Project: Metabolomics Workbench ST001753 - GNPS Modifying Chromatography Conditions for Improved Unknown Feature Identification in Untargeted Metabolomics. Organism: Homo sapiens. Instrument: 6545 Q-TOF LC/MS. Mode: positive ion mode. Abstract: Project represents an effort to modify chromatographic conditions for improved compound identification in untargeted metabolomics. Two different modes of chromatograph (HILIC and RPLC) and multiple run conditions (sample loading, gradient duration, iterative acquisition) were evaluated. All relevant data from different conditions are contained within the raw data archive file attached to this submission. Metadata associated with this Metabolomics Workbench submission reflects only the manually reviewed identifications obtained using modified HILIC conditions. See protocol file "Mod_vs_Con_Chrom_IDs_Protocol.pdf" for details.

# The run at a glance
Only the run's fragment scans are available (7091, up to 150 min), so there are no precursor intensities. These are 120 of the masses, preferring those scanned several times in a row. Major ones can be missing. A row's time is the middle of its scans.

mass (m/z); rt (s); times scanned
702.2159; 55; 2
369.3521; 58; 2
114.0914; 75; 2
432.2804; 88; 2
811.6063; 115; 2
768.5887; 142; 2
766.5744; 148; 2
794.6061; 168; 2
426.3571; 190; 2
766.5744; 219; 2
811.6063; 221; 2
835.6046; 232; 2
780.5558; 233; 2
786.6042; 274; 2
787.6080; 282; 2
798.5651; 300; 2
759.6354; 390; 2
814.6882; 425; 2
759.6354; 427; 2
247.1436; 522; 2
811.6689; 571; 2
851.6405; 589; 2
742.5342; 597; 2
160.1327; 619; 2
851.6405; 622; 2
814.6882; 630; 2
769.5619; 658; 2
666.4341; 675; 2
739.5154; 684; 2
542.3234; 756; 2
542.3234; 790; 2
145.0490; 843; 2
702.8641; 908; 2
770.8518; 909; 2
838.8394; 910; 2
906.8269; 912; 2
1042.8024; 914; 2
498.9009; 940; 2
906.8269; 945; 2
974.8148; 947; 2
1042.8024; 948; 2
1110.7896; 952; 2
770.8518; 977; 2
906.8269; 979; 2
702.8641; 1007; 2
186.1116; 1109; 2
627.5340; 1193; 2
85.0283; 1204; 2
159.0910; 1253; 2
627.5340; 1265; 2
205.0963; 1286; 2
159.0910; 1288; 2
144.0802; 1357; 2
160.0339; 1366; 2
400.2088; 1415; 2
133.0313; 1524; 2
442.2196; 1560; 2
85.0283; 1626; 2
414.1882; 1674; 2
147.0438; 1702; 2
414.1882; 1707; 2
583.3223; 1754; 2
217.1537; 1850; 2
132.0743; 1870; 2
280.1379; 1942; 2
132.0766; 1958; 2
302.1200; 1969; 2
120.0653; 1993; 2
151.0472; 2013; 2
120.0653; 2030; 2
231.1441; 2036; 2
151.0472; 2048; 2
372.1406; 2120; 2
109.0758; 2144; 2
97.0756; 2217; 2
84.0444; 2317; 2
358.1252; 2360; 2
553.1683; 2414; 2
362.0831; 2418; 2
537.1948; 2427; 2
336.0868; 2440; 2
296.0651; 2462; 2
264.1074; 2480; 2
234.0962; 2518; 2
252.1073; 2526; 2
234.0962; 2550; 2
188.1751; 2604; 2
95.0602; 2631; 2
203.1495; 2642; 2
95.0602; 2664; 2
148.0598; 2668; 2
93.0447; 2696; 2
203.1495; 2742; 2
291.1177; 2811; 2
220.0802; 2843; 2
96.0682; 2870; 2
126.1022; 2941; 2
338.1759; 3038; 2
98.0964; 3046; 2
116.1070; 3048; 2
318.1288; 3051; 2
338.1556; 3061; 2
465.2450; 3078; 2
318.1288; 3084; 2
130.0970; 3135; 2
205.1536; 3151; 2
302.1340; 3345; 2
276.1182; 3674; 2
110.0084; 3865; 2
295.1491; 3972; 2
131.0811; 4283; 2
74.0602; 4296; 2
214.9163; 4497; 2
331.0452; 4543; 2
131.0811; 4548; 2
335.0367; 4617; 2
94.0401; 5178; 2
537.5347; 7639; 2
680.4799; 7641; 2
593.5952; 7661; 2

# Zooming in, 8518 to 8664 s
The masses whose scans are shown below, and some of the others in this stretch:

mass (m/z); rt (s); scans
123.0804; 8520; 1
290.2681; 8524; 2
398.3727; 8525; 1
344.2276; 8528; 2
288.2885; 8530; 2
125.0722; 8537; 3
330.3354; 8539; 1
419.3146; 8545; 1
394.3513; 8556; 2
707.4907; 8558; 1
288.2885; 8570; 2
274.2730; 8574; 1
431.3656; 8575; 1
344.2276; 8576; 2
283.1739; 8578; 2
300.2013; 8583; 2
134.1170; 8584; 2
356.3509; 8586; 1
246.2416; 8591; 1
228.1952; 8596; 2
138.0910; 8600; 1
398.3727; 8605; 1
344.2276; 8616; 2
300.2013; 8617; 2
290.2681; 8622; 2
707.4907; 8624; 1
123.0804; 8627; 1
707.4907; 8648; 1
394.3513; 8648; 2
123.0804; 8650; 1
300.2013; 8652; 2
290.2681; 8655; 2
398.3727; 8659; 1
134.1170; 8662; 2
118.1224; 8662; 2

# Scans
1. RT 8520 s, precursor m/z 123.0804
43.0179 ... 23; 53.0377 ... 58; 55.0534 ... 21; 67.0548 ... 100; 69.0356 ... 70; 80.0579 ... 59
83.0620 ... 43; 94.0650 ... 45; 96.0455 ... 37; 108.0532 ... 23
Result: By mass alone: 94.0650 C6H8N+, 67.0548 C5H7+, 55.0534 C4H7+, 43.0179 C2H3O+.

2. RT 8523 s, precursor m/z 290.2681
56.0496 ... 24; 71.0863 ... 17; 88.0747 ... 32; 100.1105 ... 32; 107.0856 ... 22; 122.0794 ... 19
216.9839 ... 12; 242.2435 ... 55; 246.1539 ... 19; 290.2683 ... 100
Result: Best ion formula, uncertain: C16H36NO3+. This scan alone may not settle the call.

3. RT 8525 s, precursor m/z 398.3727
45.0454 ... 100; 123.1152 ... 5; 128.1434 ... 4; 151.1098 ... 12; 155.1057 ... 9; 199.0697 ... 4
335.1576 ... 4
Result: Candidate ion formulas, none certain: C23H48N3O2+, score 0.46.

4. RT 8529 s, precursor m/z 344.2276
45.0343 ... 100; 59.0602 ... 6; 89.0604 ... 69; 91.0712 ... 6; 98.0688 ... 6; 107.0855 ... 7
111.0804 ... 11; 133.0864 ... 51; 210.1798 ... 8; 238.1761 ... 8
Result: [M+NH4]+ of C14H30O8; probably heptaethylene glycol, OCCOCCOCCOCCOCCOCCOCCO or a near isomer. Likely class: Organooxygen compounds.
Structure candidates for C14H30O8 [M+NH4]+, most likely first:
  0.43 heptaethylene glycol, OCCOCCOCCOCCOCCOCCOCCO
  0.57 not listed
Peak assignments:
  45.0343 C2H5O+
  89.0604 C4H9O2+
  107.0855 C8H11+
  111.0804 C7H11O+
  133.0864 C6H13O3+

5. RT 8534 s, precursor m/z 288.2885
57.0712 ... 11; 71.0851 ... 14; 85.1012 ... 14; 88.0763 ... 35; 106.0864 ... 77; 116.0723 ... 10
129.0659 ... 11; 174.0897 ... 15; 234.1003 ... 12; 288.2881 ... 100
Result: Likely formula C17H37NO2 ([M+H]+, ion C17H38NO2+).
Structure candidates for C17H34O2 [M+NH4]+, most likely first:
  0.13 Methyl hexadecanoate, CCCCCCCCCCCCCCCC(=O)OC
  0.04 FA 17:0, CCCCCCCCCCCCCCCCC(=O)O
  0.83 not listed
Peak assignments:
  71.0851 C5H11+
  85.1012 C6H13+
  88.0763 C4H10NO+
  106.0864 C4H12NO2+
  288.2881 C17H38NO2+ (precursor)

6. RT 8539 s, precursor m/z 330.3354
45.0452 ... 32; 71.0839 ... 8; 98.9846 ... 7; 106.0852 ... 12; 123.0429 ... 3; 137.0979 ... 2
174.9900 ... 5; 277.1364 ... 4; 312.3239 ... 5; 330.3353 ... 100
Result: Best ion formula, uncertain: C20H44NO2+.

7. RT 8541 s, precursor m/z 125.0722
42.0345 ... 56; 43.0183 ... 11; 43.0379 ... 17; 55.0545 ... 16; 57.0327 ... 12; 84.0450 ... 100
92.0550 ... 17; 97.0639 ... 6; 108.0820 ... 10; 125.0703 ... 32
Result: By mass alone: 84.0450 C4H6NO+, 55.0545 C4H7+, 43.0183 C2H3O+, 42.0345 C2H4N+. Commonly read as 84.0450 (glutamate or glutamine fragment), though other structures fit.

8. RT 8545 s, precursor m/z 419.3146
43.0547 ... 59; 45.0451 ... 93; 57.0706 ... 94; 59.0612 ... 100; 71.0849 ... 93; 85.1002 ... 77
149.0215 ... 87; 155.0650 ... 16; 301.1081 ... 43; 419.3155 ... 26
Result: Best ion formula, uncertain: C26H43O4+. The call may need more than this one scan.

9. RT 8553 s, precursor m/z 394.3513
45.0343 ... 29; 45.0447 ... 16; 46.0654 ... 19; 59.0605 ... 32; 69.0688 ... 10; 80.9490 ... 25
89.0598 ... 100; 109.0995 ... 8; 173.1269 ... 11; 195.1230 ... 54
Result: Best ion formula, uncertain: C21H48NO5+. The call may need more than this one scan.
Peak assignments:
  45.0343 C2H5O+
  69.0688 C5H9+
  195.1230 C8H19O5+

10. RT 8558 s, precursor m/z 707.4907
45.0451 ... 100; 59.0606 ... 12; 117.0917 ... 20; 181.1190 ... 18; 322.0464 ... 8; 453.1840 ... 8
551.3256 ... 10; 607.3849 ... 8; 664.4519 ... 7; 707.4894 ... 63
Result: By mass alone: 117.0917 C6H13O2+, 59.0606 C2H7N2+.

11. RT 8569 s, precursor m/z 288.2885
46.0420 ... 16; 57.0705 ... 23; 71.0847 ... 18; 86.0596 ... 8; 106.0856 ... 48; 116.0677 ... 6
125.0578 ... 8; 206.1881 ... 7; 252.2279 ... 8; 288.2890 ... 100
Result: The ion is C17H38NO2+.
Structure candidates for C17H34O2 [M+NH4]+, most likely first:
  0.29 Methyl hexadecanoate, CCCCCCCCCCCCCCCC(=O)OC
  0.09 FA 17:0, CCCCCCCCCCCCCCCCC(=O)O
  0.62 not listed
Peak assignments:
  57.0705 C4H9+
  71.0847 C5H11+
  86.0596 C4H8NO+
  106.0856 C4H12NO2+
  288.2890 C17H38NO2+ (precursor)

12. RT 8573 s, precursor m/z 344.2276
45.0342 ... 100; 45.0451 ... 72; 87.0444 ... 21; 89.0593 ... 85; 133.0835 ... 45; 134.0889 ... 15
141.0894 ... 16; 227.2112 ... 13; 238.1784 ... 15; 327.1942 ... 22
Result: By mass alone: 89.0593 C4H9O2+, 87.0444 C4H7O2+, 45.0342 C2H5O+. Commonly read as 89.0593 (polyethylene glycol unit), though other structures fit.

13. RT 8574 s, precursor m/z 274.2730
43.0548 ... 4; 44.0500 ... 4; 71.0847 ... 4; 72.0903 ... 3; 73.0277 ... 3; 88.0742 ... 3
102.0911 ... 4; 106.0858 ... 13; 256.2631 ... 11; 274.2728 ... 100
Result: Tentatively Lauryldiethanolamine, CCCCCCCCCCCCN(CCO)CCO or a related isomer (C16H35NO2, [M+H]+).
Structure candidates, most likely first:
  0.32 Lauryldiethanolamine, CCCCCCCCCCCCN(CCO)CCO as [M+H]+
  0.20 Palmitic acid, CCCCCCCCCCCCCCCC(=O)O as [M+NH4]+
  0.48 not listed
Peak assignments:
  43.0548 C3H7+
  44.0500 C2H6N+
  71.0847 C5H11+
  73.0277 C3H5O2+
  102.0911 C5H12NO+
  106.0858 C4H12NO2+
  256.2631 C16H34NO+
  274.2728 C16H36NO2+ (precursor)

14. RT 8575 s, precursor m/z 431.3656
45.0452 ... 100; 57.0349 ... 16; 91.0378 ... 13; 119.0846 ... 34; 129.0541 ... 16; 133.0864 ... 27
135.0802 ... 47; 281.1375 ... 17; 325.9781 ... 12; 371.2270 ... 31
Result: By mass alone: 133.0864 C6H13O3+, 91.0378 C3H7O3+. Commonly read as 133.0864 (polyethylene glycol unit), though other structures fit.

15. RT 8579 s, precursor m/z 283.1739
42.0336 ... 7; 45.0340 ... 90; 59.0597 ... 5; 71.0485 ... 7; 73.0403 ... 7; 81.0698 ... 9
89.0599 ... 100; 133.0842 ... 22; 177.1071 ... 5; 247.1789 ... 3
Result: The ion is C12H27O7+. Likely class: Organooxygen compounds. Possibly formed in the source.
Peak assignments:
  45.0340 C2H5O+
  71.0485 C4H7O+
  81.0698 C6H9+
  89.0599 C4H9O2+

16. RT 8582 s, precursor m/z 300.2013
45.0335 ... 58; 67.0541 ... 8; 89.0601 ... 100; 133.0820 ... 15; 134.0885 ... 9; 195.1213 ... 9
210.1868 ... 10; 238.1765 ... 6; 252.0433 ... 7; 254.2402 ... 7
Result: Likely Hexaethylene glycol, OCCOCCOCCOCCOCCOCCO (C12H26O7, [M+NH4]+).
Structure candidates for C12H26O7 [M+NH4]+, most likely first:
  0.87 Hexaethylene glycol, OCCOCCOCCOCCOCCOCCO
  0.13 not listed
Peak assignments:
  45.0335 C2H5O+
  67.0541 C5H7+
  89.0601 C4H9O2+ (piece *CCOCCO)
  195.1213 C8H19O5+ (piece *OCCOCCOCCOCCO)

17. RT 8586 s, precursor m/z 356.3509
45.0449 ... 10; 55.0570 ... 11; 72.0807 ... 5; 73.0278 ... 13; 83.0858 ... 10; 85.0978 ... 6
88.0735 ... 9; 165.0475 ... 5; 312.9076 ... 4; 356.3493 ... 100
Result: Best ion formula, uncertain: C22H46NO2+.

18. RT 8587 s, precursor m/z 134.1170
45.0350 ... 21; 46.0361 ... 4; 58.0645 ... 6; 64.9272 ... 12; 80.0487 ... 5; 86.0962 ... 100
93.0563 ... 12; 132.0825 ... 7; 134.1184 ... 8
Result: The ion is C6H16NO2+. Likely class: Organonitrogen compounds. This scan alone may not settle the call.
Peak assignments:
  58.0645 C3H8N+
  86.0962 C5H12N+
  134.1184 C6H16NO2+ (precursor)

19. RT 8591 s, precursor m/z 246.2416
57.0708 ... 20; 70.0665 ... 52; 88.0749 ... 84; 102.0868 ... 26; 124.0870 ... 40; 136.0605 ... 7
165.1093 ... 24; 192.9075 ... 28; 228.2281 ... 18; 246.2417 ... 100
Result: By mass alone: 88.0749 C4H10NO+.

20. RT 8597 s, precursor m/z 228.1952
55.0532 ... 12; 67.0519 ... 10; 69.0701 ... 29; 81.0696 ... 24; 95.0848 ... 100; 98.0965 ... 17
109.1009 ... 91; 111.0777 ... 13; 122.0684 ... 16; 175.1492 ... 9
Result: Likely formula C13H22O2 ([M+NH4]+, ion C13H26NO2+).
Structure candidates for C13H22O2 [M+NH4]+, most likely first:
  0.07 1,5-Dimethyl-1-vinylhex-4-enyl propionate, C=CC(C)(CCC=C(C)C)OC(=O)CC
  0.04 2-(2,2-dimethyl-6-methylidenecyclohexyl)ethyl acetate, C=C1CCCC(C)(C)C1CCOC(C)=O
  0.89 not listed
Peak assignments:
  55.0532 C4H7+
  69.0701 C5H9+
  81.0696 C6H9+
  95.0848 C7H11+
  109.1009 C8H13+
  175.1492 C13H19+

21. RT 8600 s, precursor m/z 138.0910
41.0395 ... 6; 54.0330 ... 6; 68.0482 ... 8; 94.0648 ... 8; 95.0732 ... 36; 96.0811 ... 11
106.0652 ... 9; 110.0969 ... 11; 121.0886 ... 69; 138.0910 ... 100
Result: Likely formula C8H11NO ([M+H]+, ion C8H12NO+).
Structure candidates, most likely first:
  0.25 2,4,6-Trimethylpyridine 1-oxide, Cc1cc(C)[n+]([O-])c(C)c1 as [M+H]+
  0.13 1-hydroxy-2,4,5-trimethylpyridin-1-ium, Cc1cc(C)[n+](O)cc1C as [M]+
  0.09 1-hydroxy-2,3,6-trimethylpyridin-1-ium, Cc1ccc(C)[n+](O)c1C as [M]+
  0.07 1-hydroxy-2,3,4-trimethylpyridin-1-ium, Cc1cc[n+](O)c(C)c1C as [M]+
  0.04 2,3,5-trimethyl-1-oxidopyridin-1-ium, Cc1cc(C)c(C)[n+]([O-])c1 as [M+H]+
  0.42 not listed
Peak assignments:
  41.0395 C3H5+
  54.0330 C3H4N+
  68.0482 C4H6N+
  94.0648 C6H8N+
  96.0811 C6H10N+
  106.0652 C7H8N+
  110.0969 C7H12N+
  121.0886 C8H11N+•
  138.0910 C8H12NO+ (precursor)

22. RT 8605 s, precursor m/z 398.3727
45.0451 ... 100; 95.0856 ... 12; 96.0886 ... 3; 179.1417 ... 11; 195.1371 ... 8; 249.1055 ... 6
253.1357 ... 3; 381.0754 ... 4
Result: Candidate ion formulas, none certain: C23H48N3O2+, score 0.44. By mass alone: 95.0856 C7H11+.

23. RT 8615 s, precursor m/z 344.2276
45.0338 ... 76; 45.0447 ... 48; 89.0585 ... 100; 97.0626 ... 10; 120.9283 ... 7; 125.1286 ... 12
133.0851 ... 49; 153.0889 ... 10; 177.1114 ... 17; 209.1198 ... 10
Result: Best ion formula, uncertain: C14H34NO8+. This ion alone may not settle the call.
Peak assignments:
  45.0338 C2H5O+
  89.0585 C4H9O2+
  133.0851 C6H13O3+
  177.1114 C8H17O4+

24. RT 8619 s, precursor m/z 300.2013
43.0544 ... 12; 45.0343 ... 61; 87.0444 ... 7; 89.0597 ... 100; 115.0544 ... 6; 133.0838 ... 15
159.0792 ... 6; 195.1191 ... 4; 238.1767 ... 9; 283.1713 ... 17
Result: Likely Hexaethylene glycol, OCCOCCOCCOCCOCCOCCO (C12H26O7, [M+NH4]+).
Structure candidates for C12H26O7 [M+NH4]+, most likely first:
  0.88 Hexaethylene glycol, OCCOCCOCCOCCOCCOCCO
  0.12 not listed
Peak assignments:
  43.0544 C3H7+
  45.0343 C2H5O+
  87.0444 C4H7O2+
  89.0597 C4H9O2+ (piece *CCOCCO)
  115.0544 C9H7+
  159.0792 C11H11O+

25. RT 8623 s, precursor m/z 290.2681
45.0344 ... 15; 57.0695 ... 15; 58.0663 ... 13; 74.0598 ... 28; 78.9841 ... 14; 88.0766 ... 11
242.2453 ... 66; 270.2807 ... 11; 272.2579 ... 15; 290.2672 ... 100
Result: The ion is C16H36NO3+.
Peak assignments:
  45.0344 C2H5O+
  57.0695 C4H9+
  58.0663 C3H8N+
  74.0598 C3H8NO+
  88.0766 C4H10NO+
  272.2579 C16H34NO2+
  290.2672 C16H36NO3+ (precursor)

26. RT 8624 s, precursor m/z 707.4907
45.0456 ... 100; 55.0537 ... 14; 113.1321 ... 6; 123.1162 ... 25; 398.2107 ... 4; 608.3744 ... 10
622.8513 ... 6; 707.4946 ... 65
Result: By mass alone: 113.1321 C8H17+, 55.0537 C4H7+.

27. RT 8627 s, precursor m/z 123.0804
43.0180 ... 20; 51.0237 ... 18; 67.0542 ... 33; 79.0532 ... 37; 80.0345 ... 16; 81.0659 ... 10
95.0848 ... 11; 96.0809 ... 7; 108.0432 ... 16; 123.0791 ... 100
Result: Likely formula C8H10O ([M+H]+, ion C8H11O+).
Peak assignments:
  43.0180 C2H3O+
  51.0237 C4H3+
  67.0542 C5H7+
  79.0532 C6H7+
  95.0848 C7H11+
  123.0791 C8H11O+ (precursor)

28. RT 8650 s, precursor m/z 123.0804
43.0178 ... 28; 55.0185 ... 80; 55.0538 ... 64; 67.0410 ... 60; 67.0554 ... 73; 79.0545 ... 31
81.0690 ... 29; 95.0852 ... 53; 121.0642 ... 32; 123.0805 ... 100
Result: Likely formula C8H10O ([M+H]+, ion C8H11O+).
Peak assignments:
  43.0178 C2H3O+
  55.0185 C3H3O+
  55.0538 C4H7+
  67.0554 C5H7+
  79.0545 C6H7+
  81.0690 C6H9+
  95.0852 C7H11+
  123.0805 C8H11O+ (precursor)

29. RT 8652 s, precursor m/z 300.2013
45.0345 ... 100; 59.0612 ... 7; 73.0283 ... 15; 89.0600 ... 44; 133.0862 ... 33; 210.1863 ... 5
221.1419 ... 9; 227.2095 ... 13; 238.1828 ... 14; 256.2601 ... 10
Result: Likely Hexaethylene glycol, OCCOCCOCCOCCOCCOCCO (C12H26O7, [M+NH4]+).
Structure candidates for C12H26O7 [M+NH4]+, most likely first:
  0.87 Hexaethylene glycol, OCCOCCOCCOCCOCCOCCO
  0.13 not listed
Peak assignments:
  45.0345 C2H5O+
  73.0283 C3H5O2+
  89.0600 C4H9O2+ (piece *CCOCCO)
  133.0862 C6H13O3+ (piece *CCOCCOCCO)

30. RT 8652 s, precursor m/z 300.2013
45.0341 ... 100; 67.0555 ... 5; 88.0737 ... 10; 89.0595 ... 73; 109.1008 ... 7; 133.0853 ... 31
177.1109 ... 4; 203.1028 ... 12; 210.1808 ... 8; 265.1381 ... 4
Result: Likely Hexaethylene glycol, OCCOCCOCCOCCOCCOCCO (C12H26O7, [M+NH4]+).
Structure candidates for C12H26O7 [M+NH4]+, most likely first:
  0.89 Hexaethylene glycol, OCCOCCOCCOCCOCCOCCO
  0.11 not listed
Peak assignments:
  45.0341 C2H5O+
  89.0595 C4H9O2+ (piece *CCOCCO)
  109.1008 C8H13+
  133.0853 C6H13O3+ (piece *CCOCCOCCO)

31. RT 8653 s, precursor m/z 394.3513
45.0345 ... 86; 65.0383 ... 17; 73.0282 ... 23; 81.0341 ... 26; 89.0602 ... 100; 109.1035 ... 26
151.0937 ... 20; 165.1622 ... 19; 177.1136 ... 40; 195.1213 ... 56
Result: By mass alone: 89.0602 C4H9O2+, 81.0341 C5H5O+, 73.0282 C3H5O2+, 65.0383 C5H5+, 45.0345 C2H5O+. Commonly read as 89.0602 (polyethylene glycol unit), though other structures fit.

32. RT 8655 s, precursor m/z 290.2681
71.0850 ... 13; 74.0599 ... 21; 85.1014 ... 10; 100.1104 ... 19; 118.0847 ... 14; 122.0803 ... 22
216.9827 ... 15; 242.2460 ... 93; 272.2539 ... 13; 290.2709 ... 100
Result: Tentatively N,N-bis(2-hydroxyethyl)dodecan-1-amine oxide, CCCCCCCCCCCC[N+]([O-])(CCO)CCO or a related isomer (C16H35NO3, [M+H]+).
Peak assignments:
  71.0850 C5H11+
  74.0599 C3H8NO+
  85.1014 C6H13+
  122.0803 C4H12NO3+
  242.2460 C15H32NO+
  290.2709 C16H36NO3+ (precursor)

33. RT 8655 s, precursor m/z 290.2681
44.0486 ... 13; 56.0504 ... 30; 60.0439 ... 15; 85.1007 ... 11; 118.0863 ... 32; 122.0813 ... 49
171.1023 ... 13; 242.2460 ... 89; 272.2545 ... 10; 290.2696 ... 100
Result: Tentatively N,N-bis(2-hydroxyethyl)dodecan-1-amine oxide, CCCCCCCCCCCC[N+]([O-])(CCO)CCO or a related isomer (C16H35NO3, [M+H]+). Likely class: Organonitrogen compounds.
Peak assignments:
  44.0486 C2H6N+
  56.0504 C3H6N+
  60.0439 C2H6NO+
  85.1007 C6H13+
  118.0863 C5H12NO2+
  122.0813 C4H12NO3+
  242.2460 C15H32NO+
  290.2696 C16H36NO3+ (precursor)

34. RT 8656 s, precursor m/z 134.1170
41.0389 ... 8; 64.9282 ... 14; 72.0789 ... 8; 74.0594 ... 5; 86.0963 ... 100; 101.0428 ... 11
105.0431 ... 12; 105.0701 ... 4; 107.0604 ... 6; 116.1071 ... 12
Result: Likely formula C6H15NO2 ([M+H]+, ion C6H16NO2+). This scan alone may not settle the call.
Peak assignments:
  41.0389 C3H5+
  74.0594 C3H8NO+
  86.0963 C5H12N+
  116.1071 C6H14NO+

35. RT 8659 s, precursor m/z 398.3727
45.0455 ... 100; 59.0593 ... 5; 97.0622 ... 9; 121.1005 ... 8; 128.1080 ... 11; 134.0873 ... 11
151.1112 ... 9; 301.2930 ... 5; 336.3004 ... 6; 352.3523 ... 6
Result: Candidate ion formulas, none certain: C23H48N3O2+, score 0.30. By mass alone: 128.1080 C7H14NO+.

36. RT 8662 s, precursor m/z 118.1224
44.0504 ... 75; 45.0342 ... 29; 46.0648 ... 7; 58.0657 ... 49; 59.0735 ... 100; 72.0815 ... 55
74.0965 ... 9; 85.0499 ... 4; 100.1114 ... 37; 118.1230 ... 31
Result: Likely N,N-Diethylethanolamine, CCN(CC)CCO (C6H15NO, [M+H]+). Likely class: Organonitrogen compounds.
Structure candidates for C6H15NO [M+H]+, most likely first:
  0.80 N,N-Diethylethanolamine, CCN(CC)CCO
  0.20 not listed
Peak assignments:
  44.0504 C2H6N+
  45.0342 C2H5O+
  46.0648 C2H8N+
  58.0657 C3H8N+
  72.0815 C4H10N+
  74.0965 C4H12N+
  100.1114 C6H14N+
  118.1230 C6H16NO+ (precursor)

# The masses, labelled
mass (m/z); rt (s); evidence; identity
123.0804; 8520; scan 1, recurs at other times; not assigned (perhaps background, or a peak's tail)
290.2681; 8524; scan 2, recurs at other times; tentatively C16H36NO3+ (perhaps background, or a peak's tail)
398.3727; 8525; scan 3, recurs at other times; not assigned (perhaps background, or a peak's tail)
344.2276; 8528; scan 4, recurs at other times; likely heptaethylene glycol or an isomer, C14H30O8 [M+NH4]+, usually a lab contaminant (perhaps background, or a peak's tail)
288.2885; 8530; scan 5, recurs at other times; probably C17H37NO2 [M+H]+ (perhaps background, or a peak's tail)
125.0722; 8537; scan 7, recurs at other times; not assigned (perhaps background, or a peak's tail)
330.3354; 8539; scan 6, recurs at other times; tentatively C20H44NO2+ (perhaps background, or a peak's tail)
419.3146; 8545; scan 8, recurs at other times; tentatively C26H43O4+ (perhaps background, or a peak's tail)
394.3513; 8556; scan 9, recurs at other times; tentatively C21H48NO5+ (perhaps background, or a peak's tail)
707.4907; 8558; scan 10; not assigned
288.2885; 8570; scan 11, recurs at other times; C17H38NO2+ (perhaps background, or a peak's tail)
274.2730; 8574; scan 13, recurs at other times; tentatively Lauryldiethanolamine or an isomer, C16H35NO2 [M+H]+, usually a lab contaminant (perhaps background, or a peak's tail)
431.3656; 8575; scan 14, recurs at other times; not assigned (perhaps background, or a peak's tail)
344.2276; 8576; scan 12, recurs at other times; not assigned (perhaps background, or a peak's tail)
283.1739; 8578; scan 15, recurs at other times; C12H27O7+ (perhaps background, or a peak's tail)
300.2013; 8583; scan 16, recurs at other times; likely Hexaethylene glycol, C12H26O7 [M+NH4]+, usually a lab contaminant (perhaps background, or a peak's tail)
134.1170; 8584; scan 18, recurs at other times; probably C6H16NO2+ (perhaps background, or a peak's tail)
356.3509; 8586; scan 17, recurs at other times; tentatively C22H46NO2+ (perhaps background, or a peak's tail)
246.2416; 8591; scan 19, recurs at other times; not assigned (perhaps background, or a peak's tail)
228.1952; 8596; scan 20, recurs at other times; probably C13H22O2 [M+NH4]+ (perhaps background, or a peak's tail)
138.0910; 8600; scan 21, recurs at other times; probably C8H11NO [M+H]+ (perhaps background, or a peak's tail)
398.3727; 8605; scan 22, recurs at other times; not assigned (perhaps background, or a peak's tail)
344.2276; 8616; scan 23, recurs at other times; tentatively C14H34NO8+ (perhaps background, or a peak's tail)
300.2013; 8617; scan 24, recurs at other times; likely Hexaethylene glycol, C12H26O7 [M+NH4]+, usually a lab contaminant (perhaps background, or a peak's tail)
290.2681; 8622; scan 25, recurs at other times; C16H36NO3+ (perhaps background, or a peak's tail)
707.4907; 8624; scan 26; not assigned
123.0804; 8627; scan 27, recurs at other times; probably C8H10O [M+H]+ (perhaps background, or a peak's tail)
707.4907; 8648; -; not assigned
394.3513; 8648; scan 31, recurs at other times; not assigned (perhaps background, or a peak's tail)
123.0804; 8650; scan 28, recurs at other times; probably C8H10O [M+H]+ (perhaps background, or a peak's tail)
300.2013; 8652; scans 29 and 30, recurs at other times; likely Hexaethylene glycol, C12H26O7 [M+NH4]+, usually a lab contaminant (perhaps background, or a peak's tail)
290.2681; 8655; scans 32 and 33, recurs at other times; tentatively N,N-bis(2-hydroxyethyl)dodecan-1-amine oxide or an isomer, C16H35NO3 [M+H]+, usually a lab contaminant (perhaps background, or a peak's tail)
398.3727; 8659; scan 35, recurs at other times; not assigned (perhaps background, or a peak's tail)
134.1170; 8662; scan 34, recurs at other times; probably C6H15NO2 [M+H]+ (perhaps background, or a peak's tail)
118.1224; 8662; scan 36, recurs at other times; likely N,N-Diethylethanolamine, C6H15NO [M+H]+, usually a lab contaminant (perhaps background, or a peak's tail)